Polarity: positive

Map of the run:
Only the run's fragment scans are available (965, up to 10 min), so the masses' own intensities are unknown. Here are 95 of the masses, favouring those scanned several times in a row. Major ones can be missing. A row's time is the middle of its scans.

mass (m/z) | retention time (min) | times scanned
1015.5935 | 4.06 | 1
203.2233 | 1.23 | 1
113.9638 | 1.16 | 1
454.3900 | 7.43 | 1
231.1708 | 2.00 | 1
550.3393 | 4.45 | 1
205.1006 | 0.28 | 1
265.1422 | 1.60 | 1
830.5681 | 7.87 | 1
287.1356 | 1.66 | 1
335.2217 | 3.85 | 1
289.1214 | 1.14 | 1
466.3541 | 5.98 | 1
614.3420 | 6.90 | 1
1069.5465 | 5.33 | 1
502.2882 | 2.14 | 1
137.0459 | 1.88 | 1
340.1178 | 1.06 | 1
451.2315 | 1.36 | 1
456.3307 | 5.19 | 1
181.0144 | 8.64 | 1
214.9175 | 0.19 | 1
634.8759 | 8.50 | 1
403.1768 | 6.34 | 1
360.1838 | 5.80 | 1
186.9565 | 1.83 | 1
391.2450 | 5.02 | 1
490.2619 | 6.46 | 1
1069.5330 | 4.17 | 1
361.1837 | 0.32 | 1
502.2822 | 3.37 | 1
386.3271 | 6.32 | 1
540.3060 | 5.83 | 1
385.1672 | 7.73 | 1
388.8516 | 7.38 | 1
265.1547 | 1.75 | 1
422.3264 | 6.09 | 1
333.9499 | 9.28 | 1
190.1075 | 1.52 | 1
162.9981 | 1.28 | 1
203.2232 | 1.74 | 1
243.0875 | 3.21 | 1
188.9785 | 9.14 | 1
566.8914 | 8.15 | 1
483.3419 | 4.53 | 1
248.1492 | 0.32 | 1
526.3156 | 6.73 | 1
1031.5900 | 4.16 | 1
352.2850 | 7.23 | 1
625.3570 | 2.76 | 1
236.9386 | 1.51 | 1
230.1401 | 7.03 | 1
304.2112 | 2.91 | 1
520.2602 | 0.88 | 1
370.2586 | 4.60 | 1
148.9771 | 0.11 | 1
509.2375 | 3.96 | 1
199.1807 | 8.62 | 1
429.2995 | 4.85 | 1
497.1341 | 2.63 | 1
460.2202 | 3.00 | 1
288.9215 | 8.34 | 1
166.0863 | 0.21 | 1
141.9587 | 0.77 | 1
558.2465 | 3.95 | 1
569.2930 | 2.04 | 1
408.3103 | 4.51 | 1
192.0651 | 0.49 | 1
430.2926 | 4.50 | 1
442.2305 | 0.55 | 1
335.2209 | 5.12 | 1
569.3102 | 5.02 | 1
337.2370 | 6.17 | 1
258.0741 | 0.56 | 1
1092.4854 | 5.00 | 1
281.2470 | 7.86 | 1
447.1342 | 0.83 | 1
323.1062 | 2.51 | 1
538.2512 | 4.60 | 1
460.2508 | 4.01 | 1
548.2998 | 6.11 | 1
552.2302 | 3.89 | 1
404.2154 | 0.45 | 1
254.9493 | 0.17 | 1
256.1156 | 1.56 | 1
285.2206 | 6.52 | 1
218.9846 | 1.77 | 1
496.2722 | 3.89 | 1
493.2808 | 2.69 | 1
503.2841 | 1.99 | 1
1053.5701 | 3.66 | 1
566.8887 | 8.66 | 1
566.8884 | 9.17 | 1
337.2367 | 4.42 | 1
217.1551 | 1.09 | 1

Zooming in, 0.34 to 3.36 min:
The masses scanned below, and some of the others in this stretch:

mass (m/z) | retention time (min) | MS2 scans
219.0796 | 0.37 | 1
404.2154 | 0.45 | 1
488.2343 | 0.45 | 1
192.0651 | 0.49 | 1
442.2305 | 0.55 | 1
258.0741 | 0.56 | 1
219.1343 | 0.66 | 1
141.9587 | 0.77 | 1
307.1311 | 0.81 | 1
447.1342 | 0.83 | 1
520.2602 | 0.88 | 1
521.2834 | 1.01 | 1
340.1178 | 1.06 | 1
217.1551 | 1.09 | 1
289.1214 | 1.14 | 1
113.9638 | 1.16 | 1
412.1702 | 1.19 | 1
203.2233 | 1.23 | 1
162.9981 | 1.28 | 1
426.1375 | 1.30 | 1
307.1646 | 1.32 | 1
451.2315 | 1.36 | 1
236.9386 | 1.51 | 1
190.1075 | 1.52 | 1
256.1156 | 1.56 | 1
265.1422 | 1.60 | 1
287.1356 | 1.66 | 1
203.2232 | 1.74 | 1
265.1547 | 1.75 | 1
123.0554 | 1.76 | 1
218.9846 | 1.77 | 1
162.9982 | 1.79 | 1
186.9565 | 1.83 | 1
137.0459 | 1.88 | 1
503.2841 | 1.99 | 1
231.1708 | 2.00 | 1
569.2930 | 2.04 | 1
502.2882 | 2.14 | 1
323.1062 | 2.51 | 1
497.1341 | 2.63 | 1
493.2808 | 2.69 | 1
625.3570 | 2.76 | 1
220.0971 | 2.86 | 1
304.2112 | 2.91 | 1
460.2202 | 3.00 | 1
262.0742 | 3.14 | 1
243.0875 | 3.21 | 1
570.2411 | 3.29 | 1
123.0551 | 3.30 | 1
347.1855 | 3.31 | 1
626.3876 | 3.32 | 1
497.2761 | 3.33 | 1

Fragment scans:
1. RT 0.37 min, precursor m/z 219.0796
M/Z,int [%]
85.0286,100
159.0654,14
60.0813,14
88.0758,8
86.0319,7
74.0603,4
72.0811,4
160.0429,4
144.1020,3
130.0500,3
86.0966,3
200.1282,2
Ion C8H15N2O3S+, likely [M+H]+ of C8H14N2O3S; structure open. (p = 0.83). Likely class: Carboxylic acids and derivatives. This scan alone may not settle the call.
Annotated peaks: m/z 60.0813 C3H10N+ | m/z 72.0811 C4H10N+ | m/z 74.0603 C3H8NO+ | m/z 85.0286 C4H5O2+ | m/z 88.0758 C4H10NO+ | m/z 160.0429 C6H10NO2S+ loss of C2H5NO

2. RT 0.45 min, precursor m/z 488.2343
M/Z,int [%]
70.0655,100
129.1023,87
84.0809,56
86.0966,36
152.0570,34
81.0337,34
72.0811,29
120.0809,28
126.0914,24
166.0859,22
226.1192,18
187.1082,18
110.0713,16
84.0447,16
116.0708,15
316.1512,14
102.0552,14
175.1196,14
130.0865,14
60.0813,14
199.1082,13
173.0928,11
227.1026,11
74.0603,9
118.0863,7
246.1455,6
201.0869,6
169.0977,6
Tentatively Ac-SDKP, CC(=O)NC(CO)C(=O)NC(CC(=O)O)C(=O)NC(CCCCN)C(=O)N1CCCC1C(=O)O or a related isomer (C20H33N5O9, [M+H]+). (p = 0.52).
Annotated peaks: m/z 60.0813 C3H10N+ | m/z 70.0655 C4H8N+ | m/z 72.0811 C4H10N+ | m/z 74.0603 C3H8NO+ | m/z 81.0337 C5H5O+ | m/z 84.0447 C4H6NO+ | m/z 84.0809 C5H10N+ | m/z 86.0966 C5H12N+ | m/z 102.0552 C4H8NO2+ | m/z 110.0713 C5H8N3+ | m/z 116.0708 C5H10NO2+ | m/z 118.0863 C5H12NO2+ | m/z 120.0809 C8H10N+ | m/z 126.0914 C7H12NO+ | m/z 129.1023 C6H13N2O+ | m/z 130.0865 C6H12NO2+ | m/z 152.0570 C5H6N5O+ | m/z 166.0859 C9H12NO2+ | m/z 169.0977 C8H13N2O2+ | m/z 173.0928 C7H13N2O3+ | m/z 175.1196 C6H15N4O2+ | m/z 187.1082 C8H15N2O3+ | m/z 199.1082 C9H15N2O3+ | m/z 201.0869 C8H13N2O4+ | m/z 226.1192 C10H16N3O3+ | m/z 227.1026 C10H15N2O4+ | m/z 246.1455 C10H20N3O4+ | m/z 316.1512 C13H22N3O6+
Chance of each structure for C20H33N5O9 [M+H]+: Ac-SDKP, CC(=O)NC(CO)C(=O)NC(CC(=O)O)C(=O)NC(CCCCN)C(=O)N1CCCC1C(=O)O 42% | NCCCCC(NC(=O)C(N)CC(=O)O)C(=O)NC(CCC(=O)O)C(=O)N1CCCC1C(=O)O (in silico) 3% | other 55%

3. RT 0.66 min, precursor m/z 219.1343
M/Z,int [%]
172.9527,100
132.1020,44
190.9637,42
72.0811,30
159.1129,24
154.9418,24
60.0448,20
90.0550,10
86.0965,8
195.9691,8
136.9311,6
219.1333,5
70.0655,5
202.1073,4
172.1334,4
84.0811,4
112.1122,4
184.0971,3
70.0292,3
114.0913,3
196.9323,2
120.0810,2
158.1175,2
Ion C9H19N2O4+, likely [M+H]+ of C9H18N2O4; structure open. Much of the strong signal is not assigned to this ion.

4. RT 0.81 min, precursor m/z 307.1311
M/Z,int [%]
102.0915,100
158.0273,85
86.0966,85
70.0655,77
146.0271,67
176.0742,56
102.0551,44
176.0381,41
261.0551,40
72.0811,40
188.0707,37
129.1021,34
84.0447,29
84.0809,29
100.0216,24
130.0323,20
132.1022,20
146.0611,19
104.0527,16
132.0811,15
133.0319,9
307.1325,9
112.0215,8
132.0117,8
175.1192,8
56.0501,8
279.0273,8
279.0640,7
Neutral losses: C8H13NO5 to 104.0527. Small ions: 132.1022 C6H14NO2+, 132.0811 C9H10N+, 102.0915 C5H12NO+, 102.0551 C4H8NO2+, 86.0966 C5H12N+, 84.0809 C5H10N+, 84.0447 C4H6NO+, 72.0811 C4H10N+, 70.0655 C4H8N+, 56.0501 C3H6N+.

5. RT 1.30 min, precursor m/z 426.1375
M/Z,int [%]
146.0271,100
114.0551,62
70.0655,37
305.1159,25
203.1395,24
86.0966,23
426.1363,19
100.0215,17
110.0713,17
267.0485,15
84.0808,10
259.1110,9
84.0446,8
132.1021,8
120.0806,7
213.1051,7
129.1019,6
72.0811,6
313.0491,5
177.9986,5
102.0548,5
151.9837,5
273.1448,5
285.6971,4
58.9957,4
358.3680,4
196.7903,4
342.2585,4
Ion C15H28N3O7S2+, likely [M+H]+ of C15H27N3O7S2; structure open. (p = 0.93). Likely class: Carboxylic acids and derivatives.
Annotated peaks: m/z 58.9957 C2H3S+ | m/z 70.0655 C4H8N+ | m/z 72.0811 C4H10N+ | m/z 84.0446 C4H6NO+ | m/z 84.0808 C5H10N+ | m/z 86.0966 C5H12N+ | m/z 100.0215 C4H6NS+ | m/z 102.0548 C4H8NO2+ | m/z 110.0713 C5H8N3+ | m/z 114.0551 C5H8NO2+ | m/z 120.0806 C8H10N+ | m/z 129.1019 C6H13N2O+ | m/z 132.1021 C6H14NO2+ | m/z 146.0271 C5H8NO2S+ | m/z 151.9837 C3H6NO2S2+ | m/z 203.1395 C9H19N2O3+ | m/z 213.1051 C10H17N2OS+ | m/z 259.1110 C11H19N2O3S+ | m/z 305.1159 C12H21N2O5S+ | m/z 426.1363 C15H28N3O7S2+ precursor
Chance of each structure for C15H27N3O7S2 [M+H]+: CC(C)CC(NC(=O)C(C)NC(CSSCC(N)C(=O)O)C(=O)O)C(=O)O (in silico) 11% | CCC(C)C(NC(=O)C(C)NC(CSSCC(N)C(=O)O)C(=O)O)C(=O)O (in silico) 3% | other 86%

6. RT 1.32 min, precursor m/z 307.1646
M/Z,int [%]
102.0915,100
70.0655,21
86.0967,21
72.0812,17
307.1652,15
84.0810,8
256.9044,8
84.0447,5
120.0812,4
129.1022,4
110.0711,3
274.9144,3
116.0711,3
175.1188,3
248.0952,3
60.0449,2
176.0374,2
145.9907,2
Best ion formula, uncertain: C16H23N2O4+. This spectrum alone may not be enough to confirm it. (p = 0.58).
Annotated peaks: m/z 70.0655 C4H8N+ | m/z 72.0812 C4H10N+ | m/z 84.0447 C4H6NO+ | m/z 84.0810 C5H10N+ | m/z 86.0967 C5H12N+ | m/z 102.0915 C5H12NO+ | m/z 307.1652 C16H23N2O4+ precursor

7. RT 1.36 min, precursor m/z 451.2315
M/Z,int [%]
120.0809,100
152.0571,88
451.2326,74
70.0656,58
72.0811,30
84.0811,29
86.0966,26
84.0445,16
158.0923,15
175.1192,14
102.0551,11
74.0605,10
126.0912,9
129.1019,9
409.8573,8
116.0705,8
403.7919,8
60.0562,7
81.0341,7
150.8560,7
Tentatively Phe-Arg-Glu, NC(N)=NCCCC(NC(=O)C(N)Cc1ccccc1)C(=O)NC(CCC(=O)O)C(=O)O or a related isomer (C20H30N6O6, [M+H]+). (p = 0.52). Likely class: Polypeptides.
Annotated peaks: m/z 70.0656 C4H8N+ | m/z 72.0811 C4H10N+ | m/z 74.0605 C3H8NO+ | m/z 81.0341 C5H5O+ | m/z 84.0445 C4H6NO+ | m/z 84.0811 C5H10N+ | m/z 86.0966 C5H12N+ | m/z 102.0551 C4H8NO2+ | m/z 116.0705 C5H10NO2+ | m/z 120.0809 C8H10N+ | m/z 126.0912 C7H12NO+ | m/z 129.1019 C6H13N2O+ | m/z 152.0571 C5H6N5O+ | m/z 158.0923 C6H12N3O2+ | m/z 175.1192 C6H15N4O2+ | m/z 451.2326 C20H31N6O6+ precursor

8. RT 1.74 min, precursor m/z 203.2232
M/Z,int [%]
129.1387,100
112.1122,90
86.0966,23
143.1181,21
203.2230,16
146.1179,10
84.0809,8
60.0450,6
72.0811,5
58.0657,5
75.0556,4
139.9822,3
Neutral formula C10H26N4 ([M+H]+); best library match Spermine, SMILES C(CCN)NCCCCNCCCN.
Annotated peaks: m/z 58.0657 C3H8N+ | m/z 72.0811 C4H10N+ | m/z 84.0809 C5H10N+ | m/z 129.1387 C7H17N2+ loss of C3H10N2 | m/z 203.2230 C10H27N4+ precursor

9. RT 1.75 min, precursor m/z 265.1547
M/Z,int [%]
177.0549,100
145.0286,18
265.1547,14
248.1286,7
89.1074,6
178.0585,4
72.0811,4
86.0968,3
Neutral formula C14H20N2O3 ([M+H]+); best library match Feruloylputrescine, SMILES Oc1ccc(C=CC(=O)NCCCCN)cc1OC. Compound class: Cinnamic acids and derivatives.
Annotated peaks: m/z 72.0811 C4H10N+ | m/z 89.1074 C4H13N2+ | m/z 145.0286 C9H5O2+ | m/z 177.0549 C10H9O3+ feruloyl acylium | m/z 248.1286 C14H18NO3+ loss of NH3 | m/z 265.1547 C14H21N2O3+ precursor

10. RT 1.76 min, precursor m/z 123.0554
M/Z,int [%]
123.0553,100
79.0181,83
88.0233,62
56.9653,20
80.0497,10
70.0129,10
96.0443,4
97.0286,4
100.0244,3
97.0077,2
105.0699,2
Ion C6H7N2O+, likely [M+H]+ of C6H6N2O; structure open. (p = 0.97). Likely class: Pyridines and derivatives.
Annotated peaks: m/z 79.0181 C5H3O+ loss of CH4N2 | m/z 80.0497 C5H6N+ loss of HNCO | m/z 96.0443 C5H6NO+ loss of HCN | m/z 123.0553 C6H7N2O+ precursor
Chance of each structure for C6H6N2O [M+H]+: Nicotinamide, NC(=O)c1cccnc1 42% | other 58%

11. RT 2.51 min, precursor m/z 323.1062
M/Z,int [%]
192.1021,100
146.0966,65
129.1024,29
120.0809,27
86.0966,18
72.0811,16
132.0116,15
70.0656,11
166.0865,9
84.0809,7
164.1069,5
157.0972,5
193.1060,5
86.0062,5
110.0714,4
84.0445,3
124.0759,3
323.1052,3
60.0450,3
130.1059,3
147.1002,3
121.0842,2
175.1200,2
C15H19N2O4S+ fits the precursor's mass; [M+H]+ of C15H18N2O4S. Structure not assigned.
Annotated peaks: m/z 70.0656 C4H8N+ | m/z 72.0811 C4H10N+ | m/z 84.0809 C5H10N+ | m/z 86.0062 C3H4NS+ | m/z 86.0966 C5H12N+ | m/z 120.0809 C8H10N+ | m/z 129.1024 C6H13N2O+ | m/z 132.0116 C4H6NO2S+ | m/z 146.0966 C10H12N+ | m/z 157.0972 C7H13N2O2+ | m/z 164.1069 C10H14NO+ | m/z 166.0865 C9H12NO2+ | m/z 192.1021 C11H14NO2+ | m/z 323.1052 C15H19N2O4S+ precursor

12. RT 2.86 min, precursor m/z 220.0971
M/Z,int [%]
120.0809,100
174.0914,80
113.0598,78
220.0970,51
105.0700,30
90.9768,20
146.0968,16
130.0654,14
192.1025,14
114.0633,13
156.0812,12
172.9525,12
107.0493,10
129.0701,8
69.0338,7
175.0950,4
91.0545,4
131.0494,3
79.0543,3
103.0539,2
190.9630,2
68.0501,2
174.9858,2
The ion is C12H14NO3+. (p = 1.00).
Annotated peaks: m/z 69.0338 C4H5O+ | m/z 105.0700 C8H9+ | m/z 107.0493 C7H7O+ | m/z 113.0598 C6H9O2+ | m/z 120.0809 C8H10N+ | m/z 129.0701 C10H9+ loss of C2H5NO3 | m/z 130.0654 C9H8N+ loss of C3H6O3 | m/z 146.0968 C10H12N+ loss of C2H2O3 | m/z 156.0812 C11H10N+ loss of CH2O2 + H2O | m/z 174.0914 C11H12NO+ loss of CH2O2 | m/z 192.1025 C11H14NO2+ loss of CO | m/z 220.0970 C12H14NO3+ precursor

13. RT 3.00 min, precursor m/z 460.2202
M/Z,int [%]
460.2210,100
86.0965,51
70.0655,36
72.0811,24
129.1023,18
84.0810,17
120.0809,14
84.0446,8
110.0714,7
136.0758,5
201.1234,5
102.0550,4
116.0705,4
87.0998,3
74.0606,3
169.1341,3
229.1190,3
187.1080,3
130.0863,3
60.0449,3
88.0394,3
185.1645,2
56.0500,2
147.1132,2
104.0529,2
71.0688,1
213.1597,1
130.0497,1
Ion C25H31N3NaO4+, likely [M+Na]+ of C25H31N3O4; structure open. (p = 0.75).
Annotated peaks: m/z 60.0449 C2H6NO+ | m/z 70.0655 C4H8N+ | m/z 72.0811 C4H10N+ | m/z 74.0606 C3H8NO+ | m/z 84.0446 C4H6NO+ | m/z 84.0810 C5H10N+ | m/z 86.0965 C5H12N+ | m/z 88.0394 C3H6NO2+ | m/z 102.0550 C4H8NO2+ | m/z 110.0714 C5H8N3+ | m/z 116.0705 C5H10NO2+ | m/z 120.0809 C8H10N+ | m/z 129.1023 C6H13N2O+ | m/z 130.0863 C6H12NO2+ | m/z 136.0758 C8H10NO+ | m/z 169.1341 C9H17N2O+ | m/z 185.1645 C10H21N2O+ | m/z 187.1080 C8H15N2O3+ | m/z 201.1234 C9H17N2O3+ | m/z 460.2210 C25H31N3NaO4+ precursor
Chance of each structure for C25H31N3O4 [M+Na]+: Dicoumaroyl Spermidine, O=C(C=Cc1ccc(O)cc1)NCCCCNCCCNC(=O)C=Cc1ccc(O)cc1 14% | O=C1CC(c2ccc(O)cc2)NCCCN(C(=O)C=Cc2ccc(O)cc2)CCCCN1 13% | Lunarine, O=C1CCC23C=CC(=O)NCCCCNCCCNC(=O)C=Cc4ccc(c2c4)OC3C1 8% | other 65%

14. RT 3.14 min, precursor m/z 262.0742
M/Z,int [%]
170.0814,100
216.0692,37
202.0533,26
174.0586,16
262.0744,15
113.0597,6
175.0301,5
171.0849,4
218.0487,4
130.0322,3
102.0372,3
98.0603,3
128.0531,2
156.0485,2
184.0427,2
The ion is C10H16NO5S+. (p = 0.97).
Annotated peaks: m/z 113.0597 C6H9O2+ | m/z 170.0814 C8H12NO3+ loss of C2H4O2S | m/z 174.0586 C7H12NO2S+ loss of C3H4O3 | m/z 202.0533 C8H12NO3S+ loss of C2H4O2 | m/z 216.0692 C9H14NO3S+ loss of CH2O2 | m/z 218.0487 C8H12NO4S+ loss of C2H4O | m/z 262.0744 C10H16NO5S+ precursor
Chance of each structure for C10H17NO6S [M+H-H2O]+: O=C(O)CCCC(NC(CCS)C(=O)O)C(=O)O 6% | CSCCC(NC(CCC(=O)O)C(=O)O)C(=O)O 4% | other 90%

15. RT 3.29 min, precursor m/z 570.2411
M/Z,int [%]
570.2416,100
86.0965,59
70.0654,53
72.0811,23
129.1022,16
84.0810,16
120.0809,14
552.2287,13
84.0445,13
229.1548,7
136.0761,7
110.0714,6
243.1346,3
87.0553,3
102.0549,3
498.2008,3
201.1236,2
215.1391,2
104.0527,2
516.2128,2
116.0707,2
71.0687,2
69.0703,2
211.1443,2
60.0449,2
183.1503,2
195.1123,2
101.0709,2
Small ions: 136.0761 C8H10NO+, 129.1022 C6H13N2O+, 120.0809 C8H10N+, 110.0714 C5H8N3+, 86.0965 C5H12N+, 84.0810 C5H10N+, 84.0445 C4H6NO+, 72.0811 C4H10N+, 70.0654 C4H8N+. Tentative formulas, best first: C30H34F2N3O6+ 0.17; C25H40N5O6S2+ 0.16.

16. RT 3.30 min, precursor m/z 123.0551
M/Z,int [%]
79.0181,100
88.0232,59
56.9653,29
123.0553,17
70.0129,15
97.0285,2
Ion C6H7N2O+, likely [M+H]+ of C6H6N2O; structure open.

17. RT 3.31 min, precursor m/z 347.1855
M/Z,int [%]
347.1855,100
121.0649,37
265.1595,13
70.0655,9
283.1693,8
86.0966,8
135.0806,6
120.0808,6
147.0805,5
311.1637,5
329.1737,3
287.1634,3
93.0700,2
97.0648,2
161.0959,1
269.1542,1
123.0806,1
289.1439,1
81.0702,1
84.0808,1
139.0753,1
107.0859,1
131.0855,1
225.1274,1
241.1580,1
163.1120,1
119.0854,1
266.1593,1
Neutral losses: 2 H2O to 311.1637, CH2O2 + H2O to 283.1693. Small ions: 135.0806 C9H11O+, 121.0649 C8H9O+, 120.0808 C8H10N+, 86.0966 C5H12N+, 70.0655 C4H8N+.

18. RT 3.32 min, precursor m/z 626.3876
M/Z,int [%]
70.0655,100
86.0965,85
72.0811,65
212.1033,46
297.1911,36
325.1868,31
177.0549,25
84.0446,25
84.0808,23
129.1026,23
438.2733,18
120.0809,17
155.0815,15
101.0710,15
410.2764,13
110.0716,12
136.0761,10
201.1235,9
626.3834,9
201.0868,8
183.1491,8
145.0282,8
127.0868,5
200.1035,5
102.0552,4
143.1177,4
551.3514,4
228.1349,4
Tentatively CCC(C)C(NC(=O)CNC(=O)C(CC(C)C)NC(=O)C1CCCN1)C(=O)NC(C(=O)NCC(=O)NCC(=O)O)C(C)CC or a related isomer (C29H51N7O8, [M+H]+). (p = 0.51). Likely class: Polypeptides.
Annotated peaks: m/z 70.0655 C4H8N+ | m/z 72.0811 C4H10N+ | m/z 84.0446 C4H6NO+ | m/z 84.0808 C5H10N+ | m/z 86.0965 C5H12N+ | m/z 101.0710 C4H9N2O+ | m/z 102.0552 C4H8NO2+ | m/z 110.0716 C5H8N3+ | m/z 120.0809 C8H10N+ | m/z 127.0868 C6H11N2O+ | m/z 129.1026 C6H13N2O+ | m/z 136.0761 C8H10NO+ | m/z 143.1177 C7H15N2O+ | m/z 145.0282 C9H5O2+ | m/z 155.0815 C7H11N2O2+ | m/z 177.0549 C10H9O3+ | m/z 183.1491 C10H19N2O+ | m/z 200.1035 C8H14N3O3+ | m/z 201.0868 C8H13N2O4+ | m/z 201.1235 C9H17N2O3+ | m/z 212.1033 C9H14N3O3+ | m/z 626.3834 C29H52N7O8+ precursor

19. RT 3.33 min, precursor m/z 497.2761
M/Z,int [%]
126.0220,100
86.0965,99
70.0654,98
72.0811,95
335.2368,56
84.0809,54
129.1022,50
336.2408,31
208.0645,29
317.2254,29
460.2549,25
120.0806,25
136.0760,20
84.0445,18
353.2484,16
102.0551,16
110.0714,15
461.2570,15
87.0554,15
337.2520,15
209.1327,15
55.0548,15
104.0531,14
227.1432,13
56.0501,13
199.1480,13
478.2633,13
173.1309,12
Best ion formula, uncertain: C25H38N4NaO5+. This spectrum alone may not be enough to confirm it. (p = 0.56).
Annotated peaks: m/z 55.0548 C4H7+ | m/z 56.0501 C3H6N+ | m/z 70.0654 C4H8N+ | m/z 72.0811 C4H10N+ | m/z 84.0445 C4H6NO+ | m/z 84.0809 C5H10N+ | m/z 86.0965 C5H12N+ | m/z 87.0554 C3H7N2O+ | m/z 102.0551 C4H8NO2+ | m/z 110.0714 C5H8N3+ | m/z 120.0806 C8H10N+ | m/z 129.1022 C6H13N2O+ | m/z 136.0760 C8H10NO+ | m/z 199.1480 C15H19+ | m/z 209.1327 C16H17+ | m/z 227.1432 C16H19O+ | m/z 336.2408 C20H31N3Na+

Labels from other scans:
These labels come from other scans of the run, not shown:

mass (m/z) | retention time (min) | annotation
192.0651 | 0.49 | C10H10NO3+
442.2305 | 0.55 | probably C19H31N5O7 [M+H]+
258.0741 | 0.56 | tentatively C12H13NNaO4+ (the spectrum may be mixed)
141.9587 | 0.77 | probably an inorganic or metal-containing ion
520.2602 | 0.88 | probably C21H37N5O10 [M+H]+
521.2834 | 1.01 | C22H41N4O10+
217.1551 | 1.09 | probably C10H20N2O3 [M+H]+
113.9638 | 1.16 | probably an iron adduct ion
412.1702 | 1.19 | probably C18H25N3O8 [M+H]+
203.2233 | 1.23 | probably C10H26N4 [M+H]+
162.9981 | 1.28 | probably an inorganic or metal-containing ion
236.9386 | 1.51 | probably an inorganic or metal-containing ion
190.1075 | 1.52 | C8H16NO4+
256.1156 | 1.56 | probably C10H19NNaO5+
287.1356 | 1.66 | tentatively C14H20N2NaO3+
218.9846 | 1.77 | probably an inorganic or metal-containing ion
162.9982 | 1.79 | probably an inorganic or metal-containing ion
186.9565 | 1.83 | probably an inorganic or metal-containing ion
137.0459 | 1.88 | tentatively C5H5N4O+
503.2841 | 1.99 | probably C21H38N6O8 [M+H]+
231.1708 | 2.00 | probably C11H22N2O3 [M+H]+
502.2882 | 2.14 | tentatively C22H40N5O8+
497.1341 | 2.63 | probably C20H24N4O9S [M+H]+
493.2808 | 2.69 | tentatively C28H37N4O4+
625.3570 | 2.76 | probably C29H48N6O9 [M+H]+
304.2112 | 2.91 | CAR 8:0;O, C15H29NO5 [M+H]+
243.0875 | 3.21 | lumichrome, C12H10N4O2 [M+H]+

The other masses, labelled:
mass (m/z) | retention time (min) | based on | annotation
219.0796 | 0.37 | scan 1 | probably C8H14N2O3S [M+H]+
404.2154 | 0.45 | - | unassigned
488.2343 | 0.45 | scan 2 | tentatively Ac-SDKP or an isomer, C20H33N5O9 [M+H]+
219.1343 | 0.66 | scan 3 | probably C9H18N2O4 [M+H]+ (the spectrum may be mixed)
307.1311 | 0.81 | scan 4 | unassigned
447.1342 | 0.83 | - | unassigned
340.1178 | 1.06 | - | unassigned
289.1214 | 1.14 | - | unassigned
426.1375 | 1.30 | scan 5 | probably C15H27N3O7S2 [M+H]+
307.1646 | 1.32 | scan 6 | tentatively C16H23N2O4+
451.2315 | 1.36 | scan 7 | tentatively Phe-Arg-Glu or an isomer, C20H30N6O6 [M+H]+
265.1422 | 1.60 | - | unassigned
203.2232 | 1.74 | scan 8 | putatively Spermine, C10H26N4 [M+H]+
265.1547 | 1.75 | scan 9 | putatively Feruloylputrescine, C14H20N2O3 [M+H]+
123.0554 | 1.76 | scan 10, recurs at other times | probably C6H6N2O [M+H]+ (perhaps background, or a peak's tail)
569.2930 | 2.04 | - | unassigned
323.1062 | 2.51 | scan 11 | probably C15H18N2O4S [M+H]+
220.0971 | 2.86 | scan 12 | C12H14NO3+
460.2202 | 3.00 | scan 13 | probably C25H31N3O4 [M+Na]+
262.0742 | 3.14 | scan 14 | C10H16NO5S+
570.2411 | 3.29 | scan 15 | unassigned
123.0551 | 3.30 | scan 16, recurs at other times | probably C6H6N2O [M+H]+ (perhaps background, or a peak's tail)
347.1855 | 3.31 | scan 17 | unassigned
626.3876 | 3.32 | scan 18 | tentatively CCC(C)C(NC(=O)CNC(=O)C(CC(C)C)NC(=O)C1CCCN1)C(=O)NC(C(=O)NCC(=O)NCC(=O)O)C(C)CC or an isomer, C29H51N7O8 [M+H]+
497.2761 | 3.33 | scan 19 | tentatively C25H38N4NaO5+